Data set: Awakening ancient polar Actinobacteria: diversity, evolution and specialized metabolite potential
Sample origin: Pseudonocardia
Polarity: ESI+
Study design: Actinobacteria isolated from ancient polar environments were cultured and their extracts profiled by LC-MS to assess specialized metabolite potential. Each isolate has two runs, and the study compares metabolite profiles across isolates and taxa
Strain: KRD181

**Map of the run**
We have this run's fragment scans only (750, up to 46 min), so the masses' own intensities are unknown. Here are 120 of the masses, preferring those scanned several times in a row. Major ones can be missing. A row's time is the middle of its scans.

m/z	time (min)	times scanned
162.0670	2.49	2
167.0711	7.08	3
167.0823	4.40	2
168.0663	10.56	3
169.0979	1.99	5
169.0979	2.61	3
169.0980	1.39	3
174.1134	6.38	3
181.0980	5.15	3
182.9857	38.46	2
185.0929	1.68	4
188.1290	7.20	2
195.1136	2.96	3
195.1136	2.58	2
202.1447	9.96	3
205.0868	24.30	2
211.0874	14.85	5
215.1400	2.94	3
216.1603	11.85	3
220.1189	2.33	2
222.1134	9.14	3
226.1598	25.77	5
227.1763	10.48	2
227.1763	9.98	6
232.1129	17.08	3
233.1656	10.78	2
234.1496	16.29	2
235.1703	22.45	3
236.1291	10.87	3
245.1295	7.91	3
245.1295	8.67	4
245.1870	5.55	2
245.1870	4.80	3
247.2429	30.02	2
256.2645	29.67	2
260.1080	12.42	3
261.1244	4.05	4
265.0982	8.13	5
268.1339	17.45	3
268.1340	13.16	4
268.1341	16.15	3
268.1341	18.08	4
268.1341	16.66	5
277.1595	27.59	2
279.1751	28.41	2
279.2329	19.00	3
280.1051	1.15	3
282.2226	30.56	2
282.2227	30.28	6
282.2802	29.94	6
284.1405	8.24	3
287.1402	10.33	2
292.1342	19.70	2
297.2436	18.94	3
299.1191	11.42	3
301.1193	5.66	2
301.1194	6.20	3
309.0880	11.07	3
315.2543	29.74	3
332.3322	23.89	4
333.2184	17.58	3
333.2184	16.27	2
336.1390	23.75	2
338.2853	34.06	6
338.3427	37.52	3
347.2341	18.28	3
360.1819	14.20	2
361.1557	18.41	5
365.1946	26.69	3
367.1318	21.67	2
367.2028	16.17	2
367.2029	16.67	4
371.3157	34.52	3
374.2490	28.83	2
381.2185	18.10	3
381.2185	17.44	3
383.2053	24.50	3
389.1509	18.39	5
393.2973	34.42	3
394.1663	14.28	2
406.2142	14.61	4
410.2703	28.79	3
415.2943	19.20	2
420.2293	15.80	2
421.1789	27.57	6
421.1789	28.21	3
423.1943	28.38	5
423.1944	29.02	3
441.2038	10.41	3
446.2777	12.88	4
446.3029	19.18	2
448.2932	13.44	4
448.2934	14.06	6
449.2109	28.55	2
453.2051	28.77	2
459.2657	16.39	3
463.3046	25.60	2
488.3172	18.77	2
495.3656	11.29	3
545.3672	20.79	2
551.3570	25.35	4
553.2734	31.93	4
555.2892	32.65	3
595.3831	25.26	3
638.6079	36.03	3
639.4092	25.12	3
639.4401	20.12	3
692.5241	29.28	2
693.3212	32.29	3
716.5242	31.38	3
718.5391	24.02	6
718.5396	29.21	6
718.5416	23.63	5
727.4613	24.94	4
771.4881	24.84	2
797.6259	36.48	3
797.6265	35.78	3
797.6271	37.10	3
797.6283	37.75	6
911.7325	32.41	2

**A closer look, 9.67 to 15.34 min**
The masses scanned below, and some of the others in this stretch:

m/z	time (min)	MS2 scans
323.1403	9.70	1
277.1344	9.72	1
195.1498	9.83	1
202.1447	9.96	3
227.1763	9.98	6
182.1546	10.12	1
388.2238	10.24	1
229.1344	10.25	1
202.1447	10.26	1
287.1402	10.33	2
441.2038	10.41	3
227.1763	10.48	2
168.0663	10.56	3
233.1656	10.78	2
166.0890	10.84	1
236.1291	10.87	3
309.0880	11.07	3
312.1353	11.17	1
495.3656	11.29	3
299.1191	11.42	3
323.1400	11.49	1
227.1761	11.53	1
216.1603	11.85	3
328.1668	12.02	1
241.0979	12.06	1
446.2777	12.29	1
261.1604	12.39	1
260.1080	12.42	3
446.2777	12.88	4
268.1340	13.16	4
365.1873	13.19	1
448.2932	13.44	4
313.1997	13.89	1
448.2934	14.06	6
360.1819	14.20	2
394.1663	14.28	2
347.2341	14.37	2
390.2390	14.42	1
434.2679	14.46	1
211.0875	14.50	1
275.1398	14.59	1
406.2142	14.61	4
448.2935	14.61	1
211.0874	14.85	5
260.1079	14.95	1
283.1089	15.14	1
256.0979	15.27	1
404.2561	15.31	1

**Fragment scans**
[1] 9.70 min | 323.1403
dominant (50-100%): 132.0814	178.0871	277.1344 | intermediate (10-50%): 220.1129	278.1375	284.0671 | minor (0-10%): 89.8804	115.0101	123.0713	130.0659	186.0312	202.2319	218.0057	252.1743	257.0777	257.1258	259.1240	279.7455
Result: Likely formula C19H18N2O3 ([M+H]+, ion C19H19N2O3+). Likely class: Carboxylic acids and derivatives.
Assigned peaks:
  130.0659 = C9H8N+ (C10H11NO3 lost)
  132.0814 = C9H10N+ (C10H9NO3 lost)
  178.0871 = C10H12NO2+ (C9H7NO lost)
  220.1129 = C16H14N+ (C3H5NO3 lost)
  259.1240 = C18H15N2+ (CH2O2 + H2O lost)
  277.1344 = C18H17N2O+ (CH2O2 lost)

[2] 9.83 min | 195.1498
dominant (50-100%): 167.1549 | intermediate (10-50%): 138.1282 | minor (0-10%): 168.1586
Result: Ion formula C11H19N2O+; adduct and structure open.
Assigned peaks:
  138.1282 = C9H16N+ (C2H3NO lost)
  167.1549 = C10H19N2+ (CO lost)

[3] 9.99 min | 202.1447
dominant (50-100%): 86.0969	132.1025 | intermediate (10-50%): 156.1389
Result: Likely formula C10H19NO3 ([M+H]+, ion C10H20NO3+). Likely class: Carboxylic acids and derivatives.
Assigned peaks:
  86.0969 = C5H12N+ (C5H8O3 lost)
  132.1025 = C6H14NO2+ (C4H6O lost)
  156.1389 = C9H18NO+ (CH2O2 lost)

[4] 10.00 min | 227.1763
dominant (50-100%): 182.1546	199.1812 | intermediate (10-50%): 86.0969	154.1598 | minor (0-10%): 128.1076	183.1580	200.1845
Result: Likely formula C12H22N2O2 ([M+H]+, ion C12H23N2O2+).
Assigned peaks:
  86.0969 = C5H12N+ (C7H11NO2 lost)
  128.1076 = C7H14NO+ (C5H9NO lost)
  154.1598 = C10H20N+ (C2H3NO2 lost)
  182.1546 = C11H20NO+ (CH3NO lost)
  199.1812 = C11H23N2O+ (CO lost)
Possible structures for C12H22N2O2 [M+H]+ (probability):
  Cyclo(L-leucyl-leucyl), CC(C)CC1NC(=O)C(CC(C)C)NC1=O, p=28%
  Cyclo-(Leu-Ile), CCC(C)C1N=C(O)C(CC(C)C)N=C1O, p=14%
  cyclo(L-isoleucyl-isoleucyl), CCC(C)C1NC(=O)C(C(C)CC)NC1=O, p=7%
  other, p=51%

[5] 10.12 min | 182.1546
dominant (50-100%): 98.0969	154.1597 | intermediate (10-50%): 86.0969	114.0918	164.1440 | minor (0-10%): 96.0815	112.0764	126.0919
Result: Ion formula C11H20NO+; adduct and structure open.
Assigned peaks:
  86.0969 = C5H12N+ (C6H8O lost)
  96.0815 = C6H10N+ (C5H10O lost)
  98.0969 = C6H12N+ (C5H8O lost)
  112.0764 = C6H10NO+ (C5H10 lost)
  114.0918 = C6H12NO+ (C5H8 lost)
  126.0919 = C7H12NO+ (C4H8 lost)
  154.1597 = C10H20N+ (CO lost)
  164.1440 = C11H18N+ (H2O lost)

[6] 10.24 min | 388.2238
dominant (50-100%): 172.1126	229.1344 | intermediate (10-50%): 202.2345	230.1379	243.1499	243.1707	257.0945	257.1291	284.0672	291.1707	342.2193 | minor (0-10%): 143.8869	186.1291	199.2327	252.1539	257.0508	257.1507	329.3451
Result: Likely formula C21H29N3O4 ([M+H]+, ion C21H30N3O4+).
Assigned peaks:
  172.1126 = C12H14N+
  186.1291 = C13H16N+
  229.1344 = C14H17N2O+ (C7H13NO3 lost)
  243.1499 = C15H19N2O+ (C6H11NO3 lost)
  243.1707 = C12H23N2O3+ (C9H7NO lost)
  257.1291 = C15H17N2O2+ (C6H13NO2 lost)
  257.1507 = C12H21N2O4+ (C9H9N lost)
  291.1707 = C16H23N2O3+ (C5H7NO lost)
  342.2193 = C20H28N3O2+ (CH2O2 lost)

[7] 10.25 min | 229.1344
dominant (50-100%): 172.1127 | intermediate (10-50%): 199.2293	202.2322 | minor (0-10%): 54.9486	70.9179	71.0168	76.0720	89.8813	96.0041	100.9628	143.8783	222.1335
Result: Best ion formula, uncertain: C14H17N2O+.
Assigned peaks:
  172.1127 = C12H14N+ (C2H3NO lost)

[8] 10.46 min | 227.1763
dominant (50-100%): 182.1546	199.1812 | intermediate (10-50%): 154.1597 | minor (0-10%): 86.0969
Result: Likely formula C12H22N2O2 ([M+H]+, ion C12H23N2O2+).
Assigned peaks:
  86.0969 = C5H12N+ (C7H11NO2 lost)
  154.1597 = C10H20N+ (C2H3NO2 lost)
  182.1546 = C11H20NO+ (CH3NO lost)
  199.1812 = C11H23N2O+ (CO lost)
Possible structures for C12H22N2O2 [M+H]+ (probability):
  Cyclo(L-leucyl-leucyl), CC(C)CC1NC(=O)C(CC(C)C)NC1=O, p=28%
  Cyclo-(Leu-Ile), CCC(C)C1N=C(O)C(CC(C)C)N=C1O, p=14%
  cyclo(L-isoleucyl-isoleucyl), CCC(C)C1NC(=O)C(C(C)CC)NC1=O, p=7%
  other, p=51%

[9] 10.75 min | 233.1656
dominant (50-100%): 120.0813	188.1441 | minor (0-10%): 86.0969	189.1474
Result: Ion formula C14H21N2O+; adduct and structure open.
Assigned peaks:
  86.0969 = C5H12N+ (C9H9NO lost)
  120.0813 = C8H10N+ (C6H11NO lost)
  188.1441 = C13H18N+ (CH3NO lost)

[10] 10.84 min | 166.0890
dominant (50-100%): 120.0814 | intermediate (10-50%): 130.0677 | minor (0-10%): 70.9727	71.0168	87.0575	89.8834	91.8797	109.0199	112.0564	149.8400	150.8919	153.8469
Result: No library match. No confident formula. Losses from the precursor: 2 H2O to 130.0677.

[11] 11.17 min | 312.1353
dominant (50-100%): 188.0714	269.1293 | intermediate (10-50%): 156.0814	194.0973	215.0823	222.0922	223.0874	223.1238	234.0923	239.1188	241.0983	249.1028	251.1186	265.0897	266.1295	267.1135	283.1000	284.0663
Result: Likely formula C17H17N3O3 ([M+H]+, ion C17H18N3O3+).
Assigned peaks:
  156.0814 = C11H10N+ (C6H8N2O3 lost)
  188.0714 = C11H10NO2+ (C6H8N2O lost)
  194.0973 = C14H12N+ (C3H6N2O3 lost)
  215.0823 = C12H11N2O2+ (C5H7NO lost)
  222.0922 = C15H12NO+ (C2H6N2O2 lost)
  223.0874 = C14H11N2O+ (C3H7NO2 lost)
  223.1238 = C15H15N2+ (C2H3NO3 lost)
  234.0923 = C16H12NO+ (CH6N2O2 lost)
  239.1188 = C15H15N2O+ (C2H3NO2 lost)
  241.0983 = C14H13N2O2+ (C3H5NO lost)
  249.1028 = C16H13N2O+ (CH5NO2 lost)
  251.1186 = C16H15N2O+ (CH3NO2 lost)
  266.1295 = C16H16N3O+ (CH2O2 lost)
  267.1135 = C16H15N2O2+ (CH3NO lost)
  269.1293 = C16H17N2O2+ (HNCO lost)

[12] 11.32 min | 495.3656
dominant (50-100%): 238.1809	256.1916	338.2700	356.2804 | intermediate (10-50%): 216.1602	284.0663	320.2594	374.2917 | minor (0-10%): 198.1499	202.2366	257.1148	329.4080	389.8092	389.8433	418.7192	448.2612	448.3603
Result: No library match. Tentative formulas, best first: C24H51N2O8+, score 0.09.

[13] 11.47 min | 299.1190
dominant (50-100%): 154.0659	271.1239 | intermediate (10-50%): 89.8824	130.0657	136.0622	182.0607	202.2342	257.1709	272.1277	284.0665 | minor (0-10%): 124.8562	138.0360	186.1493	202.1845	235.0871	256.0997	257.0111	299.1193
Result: Ion formula C20H15N2O+; adduct and structure open.
Assigned peaks:
  130.0657 = C9H8N+ (C11H7NO lost)
  154.0659 = C11H8N+ (C9H7NO lost)
  182.0607 = C12H8NO+ (C8H7N lost)
  235.0871 = C15H11N2O+ (C5H4 lost)
  271.1239 = C19H15N2+ (CO lost)
  299.1193 = C20H15N2O+ precursor

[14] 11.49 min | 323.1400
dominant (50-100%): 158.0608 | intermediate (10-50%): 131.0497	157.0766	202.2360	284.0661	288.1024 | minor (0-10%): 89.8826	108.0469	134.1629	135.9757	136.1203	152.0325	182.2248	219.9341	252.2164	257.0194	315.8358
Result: Likely formula C19H18N2O3 ([M+H]+, ion C19H19N2O3+).
Assigned peaks:
  131.0497 = C9H7O+ (C10H12N2O2 lost)
  157.0766 = C10H9N2+ (C9H10O3 lost)
  158.0608 = C10H8NO+ (C9H11NO2 lost)
  288.1024 = C19H14NO2+ (H2O + NH3 lost)
Possible structures for C19H18N2O3 [M+H]+ (probability):
  O=C(C=Cc1ccccc1)NCCC1(O)C(=O)Nc2ccccc21, p=11%
  2-[(1-methylindole-4-carbonyl)amino]-3-phenylpropanoic acid, Cn1ccc2c(C(=O)NC(Cc3ccccc3)C(=O)O)cccc21, p=4%
  other, p=85%

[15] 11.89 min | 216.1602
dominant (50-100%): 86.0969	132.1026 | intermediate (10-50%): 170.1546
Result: Likely formula C11H21NO3 ([M+H]+, ion C11H22NO3+). Likely class: Carboxylic acids and derivatives.
Assigned peaks:
  86.0969 = C5H12N+ (C6H10O3 lost)
  132.1026 = C6H14NO2+ (C5H8O lost)
  170.1546 = C10H20NO+ (CH2O2 lost)
Possible structures for C11H21NO3 [M+H]+ (probability):
  4-methyl-2-(3-methylbutanoylamino)pentanoic acid, CC(C)CC(=O)NC(CC(C)C)C(=O)O (in silico), p=5%
  4-methyl-2-(2-methylbutanoylamino)pentanoic acid, CCC(C)C(=O)NC(CC(C)C)C(=O)O, p=5%
  other, p=90%

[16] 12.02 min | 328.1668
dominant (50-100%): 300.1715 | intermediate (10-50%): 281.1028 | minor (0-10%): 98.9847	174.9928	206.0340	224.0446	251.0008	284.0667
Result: Best ion formula, uncertain: C18H22N3O3+.
Assigned peaks:
  300.1715 = C17H22N3O2+ (CO lost)

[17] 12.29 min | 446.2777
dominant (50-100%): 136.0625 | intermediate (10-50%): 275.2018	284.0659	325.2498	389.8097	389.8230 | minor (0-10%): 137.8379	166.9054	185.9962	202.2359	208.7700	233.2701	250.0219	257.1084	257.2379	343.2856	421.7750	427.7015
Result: Best ion formula, uncertain: C23H36N5O4+.
Assigned peaks:
  136.0625 = C5H6N5+
  275.2018 = C18H27O2+ (C5H9N5O2 lost)
  325.2498 = C18H33N2O3+ (C5H3N3O lost)
  343.2856 = C21H35N4+ (C2HNO4 lost)

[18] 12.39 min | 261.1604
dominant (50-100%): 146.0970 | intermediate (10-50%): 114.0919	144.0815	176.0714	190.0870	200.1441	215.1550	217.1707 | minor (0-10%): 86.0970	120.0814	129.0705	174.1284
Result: C15H21N2O2+ fits the precursor's mass; [M+H]+ of C15H20N2O2. Structure not assigned.
Assigned peaks:
  86.0970 = C5H12N+ (C10H9NO2 lost)
  114.0919 = C6H12NO+ (C9H9NO lost)
  120.0814 = C8H10N+ (C7H11NO2 lost)
  129.0705 = C10H9+ (C5H12N2O2 lost)
  144.0815 = C10H10N+ (C5H11NO2 lost)
  146.0970 = C10H12N+ (C5H9NO2 lost)
  174.1284 = C12H16N+ (C3H5NO2 lost)
  176.0714 = C10H10NO2+ (C5H11N lost)
  190.0870 = C11H12NO2+ (C4H9N lost)
  200.1441 = C14H18N+ (CH3NO2 lost)
  215.1550 = C14H19N2+ (CH2O2 lost)
  217.1707 = C14H21N2+ (CO2 lost)

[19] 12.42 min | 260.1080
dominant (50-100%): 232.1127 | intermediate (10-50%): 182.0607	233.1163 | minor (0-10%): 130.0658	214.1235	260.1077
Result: Ion formula C18H14NO+; adduct and structure open.
Assigned peaks:
  130.0658 = C9H8N+ (C9H6O lost)
  182.0607 = C12H8NO+ (C6H6 lost)
  232.1127 = C17H14N+ (CO lost)
  260.1077 = C18H14NO+ precursor
Possible structures (probability):
  O=C(C=Cc1ccccc1)c1ccnc2ccccc12 as [M+H]+ (in silico), p=8%
  2-hydroxy-N-naphthalen-2-yl-2-phenylacetamide, O=C(Nc1ccc2ccccc2c1)C(O)c1ccccc1 as [M+H-H2O]+, p=4%
  other, p=88%

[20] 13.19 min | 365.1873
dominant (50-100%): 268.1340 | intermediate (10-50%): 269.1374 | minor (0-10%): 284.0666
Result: Best ion formula, uncertain: C22H25N2O3+.
Assigned peaks:
  268.1340 = C17H18NO2+ (C5H7NO lost)

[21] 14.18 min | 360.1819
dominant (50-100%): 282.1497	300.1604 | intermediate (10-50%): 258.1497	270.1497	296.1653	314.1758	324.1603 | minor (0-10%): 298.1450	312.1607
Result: Likely formula C20H25NO5 ([M+H]+, ion C20H26NO5+).
Assigned peaks:
  258.1497 = C16H20NO2+ (C4H6O3 lost)
  270.1497 = C17H20NO2+ (C3H6O3 lost)
  282.1497 = C18H20NO2+ (C2H6O3 lost)
  296.1653 = C19H22NO2+ (CH2O2 + H2O lost)
  298.1450 = C18H20NO3+ (C2H6O2 lost)
  300.1604 = C18H22NO3+ (C2H4O2 lost)
  312.1607 = C19H22NO3+ (CH4O2 lost)
  314.1758 = C19H24NO3+ (CH2O2 lost)
  324.1603 = C20H22NO3+ (2 H2O lost)

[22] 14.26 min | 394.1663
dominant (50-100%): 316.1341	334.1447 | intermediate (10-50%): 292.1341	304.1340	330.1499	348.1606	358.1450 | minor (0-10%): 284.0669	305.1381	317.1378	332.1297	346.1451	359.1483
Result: Likely formula C23H23NO5 ([M+H]+, ion C23H24NO5+).
Assigned peaks:
  292.1341 = C19H18NO2+ (C4H6O3 lost)
  304.1340 = C20H18NO2+ (C3H6O3 lost)
  316.1341 = C21H18NO2+ (C2H6O3 lost)
  330.1499 = C22H20NO2+ (CH2O2 + H2O lost)
  332.1297 = C21H18NO3+ (C2H6O2 lost)
  334.1447 = C21H20NO3+ (C2H4O2 lost)
  346.1451 = C22H20NO3+ (CH4O2 lost)
  348.1606 = C22H22NO3+ (CH2O2 lost)
  358.1450 = C23H20NO3+ (2 H2O lost)

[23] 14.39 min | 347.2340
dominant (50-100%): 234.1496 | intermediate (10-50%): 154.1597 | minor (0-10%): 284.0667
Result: Likely formula C20H30N2O3 ([M+H]+, ion C20H31N2O3+).
Assigned peaks:
  154.1597 = C10H20N+ (C10H11NO3 lost)
  234.1496 = C14H20NO2+ (C6H11NO lost)
Possible structures for C20H30N2O3 [M+H]+ (probability):
  CC(C)CC(NC(Cc1ccccc1)C(=O)N1CCCCC1)C(=O)O (in silico), p=11%
  other, p=89%

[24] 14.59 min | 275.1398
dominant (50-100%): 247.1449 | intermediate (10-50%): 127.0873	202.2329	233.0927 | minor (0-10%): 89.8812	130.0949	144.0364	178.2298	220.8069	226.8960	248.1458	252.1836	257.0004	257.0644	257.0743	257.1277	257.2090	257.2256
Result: Likely formula C15H18N2O3 ([M+H]+, ion C15H19N2O3+).
Assigned peaks:
  127.0873 = C6H11N2O+ (C9H8O2 lost)
  233.0927 = C12H13N2O3+ (C3H6 lost)
  247.1449 = C14H19N2O2+ (CO lost)
Possible structures for C15H18N2O3 [M+H]+ (probability):
  Imazamethabenz, Cc1ccc(C(=O)O)c(C2=NC(=O)C(C)(C(C)C)N2)c1, p=46%
  Cc1ccc(C2=NC(C)(C(C)C)C(=O)N2)c(C(=O)O)c1, p=13%
  other, p=41%

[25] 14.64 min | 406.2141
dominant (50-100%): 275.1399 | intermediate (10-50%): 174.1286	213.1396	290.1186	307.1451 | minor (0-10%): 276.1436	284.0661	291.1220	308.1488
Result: Likely formula C24H27N3O3 ([M+H]+, ion C24H28N3O3+).
Assigned peaks:
  174.1286 = C12H16N+
  213.1396 = C14H17N2+ (C10H11NO3 lost)
  275.1399 = C15H19N2O3+ (C9H9N lost)
  290.1186 = C19H16NO2+ (C5H12N2O lost)
  307.1451 = C19H19N2O2+ (C5H9NO lost)
Possible structures for C24H27N3O3 [M+H]+ (probability):
  CC(C)C(NC(=O)C1Cc2c([nH]c3ccccc23)C(Cc2ccccc2)N1)C(=O)O (in silico), p=16%
  CC(C)C1NC(C(=O)NC(Cc2ccccc2)C(=O)O)Cc2c1[nH]c1ccccc21 (in silico), p=3%
  other, p=81%

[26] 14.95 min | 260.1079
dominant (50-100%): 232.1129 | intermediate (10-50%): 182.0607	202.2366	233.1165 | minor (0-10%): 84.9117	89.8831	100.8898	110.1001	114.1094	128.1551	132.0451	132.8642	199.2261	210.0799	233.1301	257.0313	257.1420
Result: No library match. Tentative formulas, best first: C18H14NO+, score 0.41. Losses from the precursor: CO to 232.1129, C6H6 to 182.0607.

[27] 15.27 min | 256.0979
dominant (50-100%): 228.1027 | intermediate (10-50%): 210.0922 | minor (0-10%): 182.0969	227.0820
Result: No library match. Tentative formulas, best first: C15H14NO3+, score 0.94. If right, neutral C15H13NO3, [M+H]+. Assuming C15H14NO3+: fragment formulas: 228.1027 C14H14NO2+, 210.0922 C14H12NO+, 182.0969 C13H12N+. Losses from the precursor: CO to 228.1027, CH2O2 to 210.0922.

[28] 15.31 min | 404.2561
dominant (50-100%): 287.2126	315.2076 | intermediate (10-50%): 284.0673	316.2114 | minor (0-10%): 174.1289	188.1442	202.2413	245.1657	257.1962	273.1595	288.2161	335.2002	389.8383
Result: Best ion formula, uncertain: C22H34N3O4+.
Assigned peaks:
  174.1289 = C12H16N+
  188.1442 = C13H18N+
  245.1657 = C15H21N2O+ (C7H13NO3 lost)
  273.1595 = C16H21N2O2+ (C6H13NO2 lost)
  287.2126 = C18H27N2O+ (C4H7NO3 lost)
  315.2076 = C19H27N2O2+ (C3H7NO2 lost)

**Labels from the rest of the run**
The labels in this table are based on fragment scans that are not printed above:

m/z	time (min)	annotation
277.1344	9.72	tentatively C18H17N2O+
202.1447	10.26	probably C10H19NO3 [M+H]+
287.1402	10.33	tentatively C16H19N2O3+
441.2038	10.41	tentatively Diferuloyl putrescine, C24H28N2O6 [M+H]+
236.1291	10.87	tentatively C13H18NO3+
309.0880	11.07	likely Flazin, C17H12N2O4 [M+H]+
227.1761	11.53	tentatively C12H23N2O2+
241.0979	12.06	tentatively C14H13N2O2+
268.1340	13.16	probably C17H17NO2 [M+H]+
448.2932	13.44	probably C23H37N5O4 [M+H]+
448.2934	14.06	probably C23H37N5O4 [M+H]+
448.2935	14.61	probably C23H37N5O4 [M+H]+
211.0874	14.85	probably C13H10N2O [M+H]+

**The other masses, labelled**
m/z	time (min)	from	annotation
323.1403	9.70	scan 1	probably C19H18N2O3 [M+H]+
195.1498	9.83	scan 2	C11H19N2O+
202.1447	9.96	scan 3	probably C10H19NO3 [M+H]+
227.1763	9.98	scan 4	probably C12H22N2O2 [M+H]+
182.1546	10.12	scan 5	C11H20NO+
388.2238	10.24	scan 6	probably C21H29N3O4 [M+H]+
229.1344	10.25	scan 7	tentatively C14H17N2O+
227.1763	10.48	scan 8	probably C12H22N2O2 [M+H]+
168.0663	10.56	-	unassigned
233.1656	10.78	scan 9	C14H21N2O+
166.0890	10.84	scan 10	unassigned
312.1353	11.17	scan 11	probably C17H17N3O3 [M+H]+
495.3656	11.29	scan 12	unassigned
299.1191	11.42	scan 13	C20H15N2O+
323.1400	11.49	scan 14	probably C19H18N2O3 [M+H]+
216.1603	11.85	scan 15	probably C11H21NO3 [M+H]+
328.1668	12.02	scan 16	tentatively C18H22N3O3+
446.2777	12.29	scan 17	tentatively C23H36N5O4+
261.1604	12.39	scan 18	probably C15H20N2O2 [M+H]+
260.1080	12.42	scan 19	C18H14NO+
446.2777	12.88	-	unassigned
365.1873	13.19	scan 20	tentatively C22H25N2O3+
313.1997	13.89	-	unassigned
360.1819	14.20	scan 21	probably C20H25NO5 [M+H]+
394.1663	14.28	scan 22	probably C23H23NO5 [M+H]+
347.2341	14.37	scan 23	probably C20H30N2O3 [M+H]+
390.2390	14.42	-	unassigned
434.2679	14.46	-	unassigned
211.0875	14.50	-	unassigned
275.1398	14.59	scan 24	probably C15H18N2O3 [M+H]+
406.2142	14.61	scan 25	probably C24H27N3O3 [M+H]+
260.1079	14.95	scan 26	unassigned
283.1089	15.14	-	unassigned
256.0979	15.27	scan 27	unassigned
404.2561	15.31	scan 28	tentatively C22H34N3O4+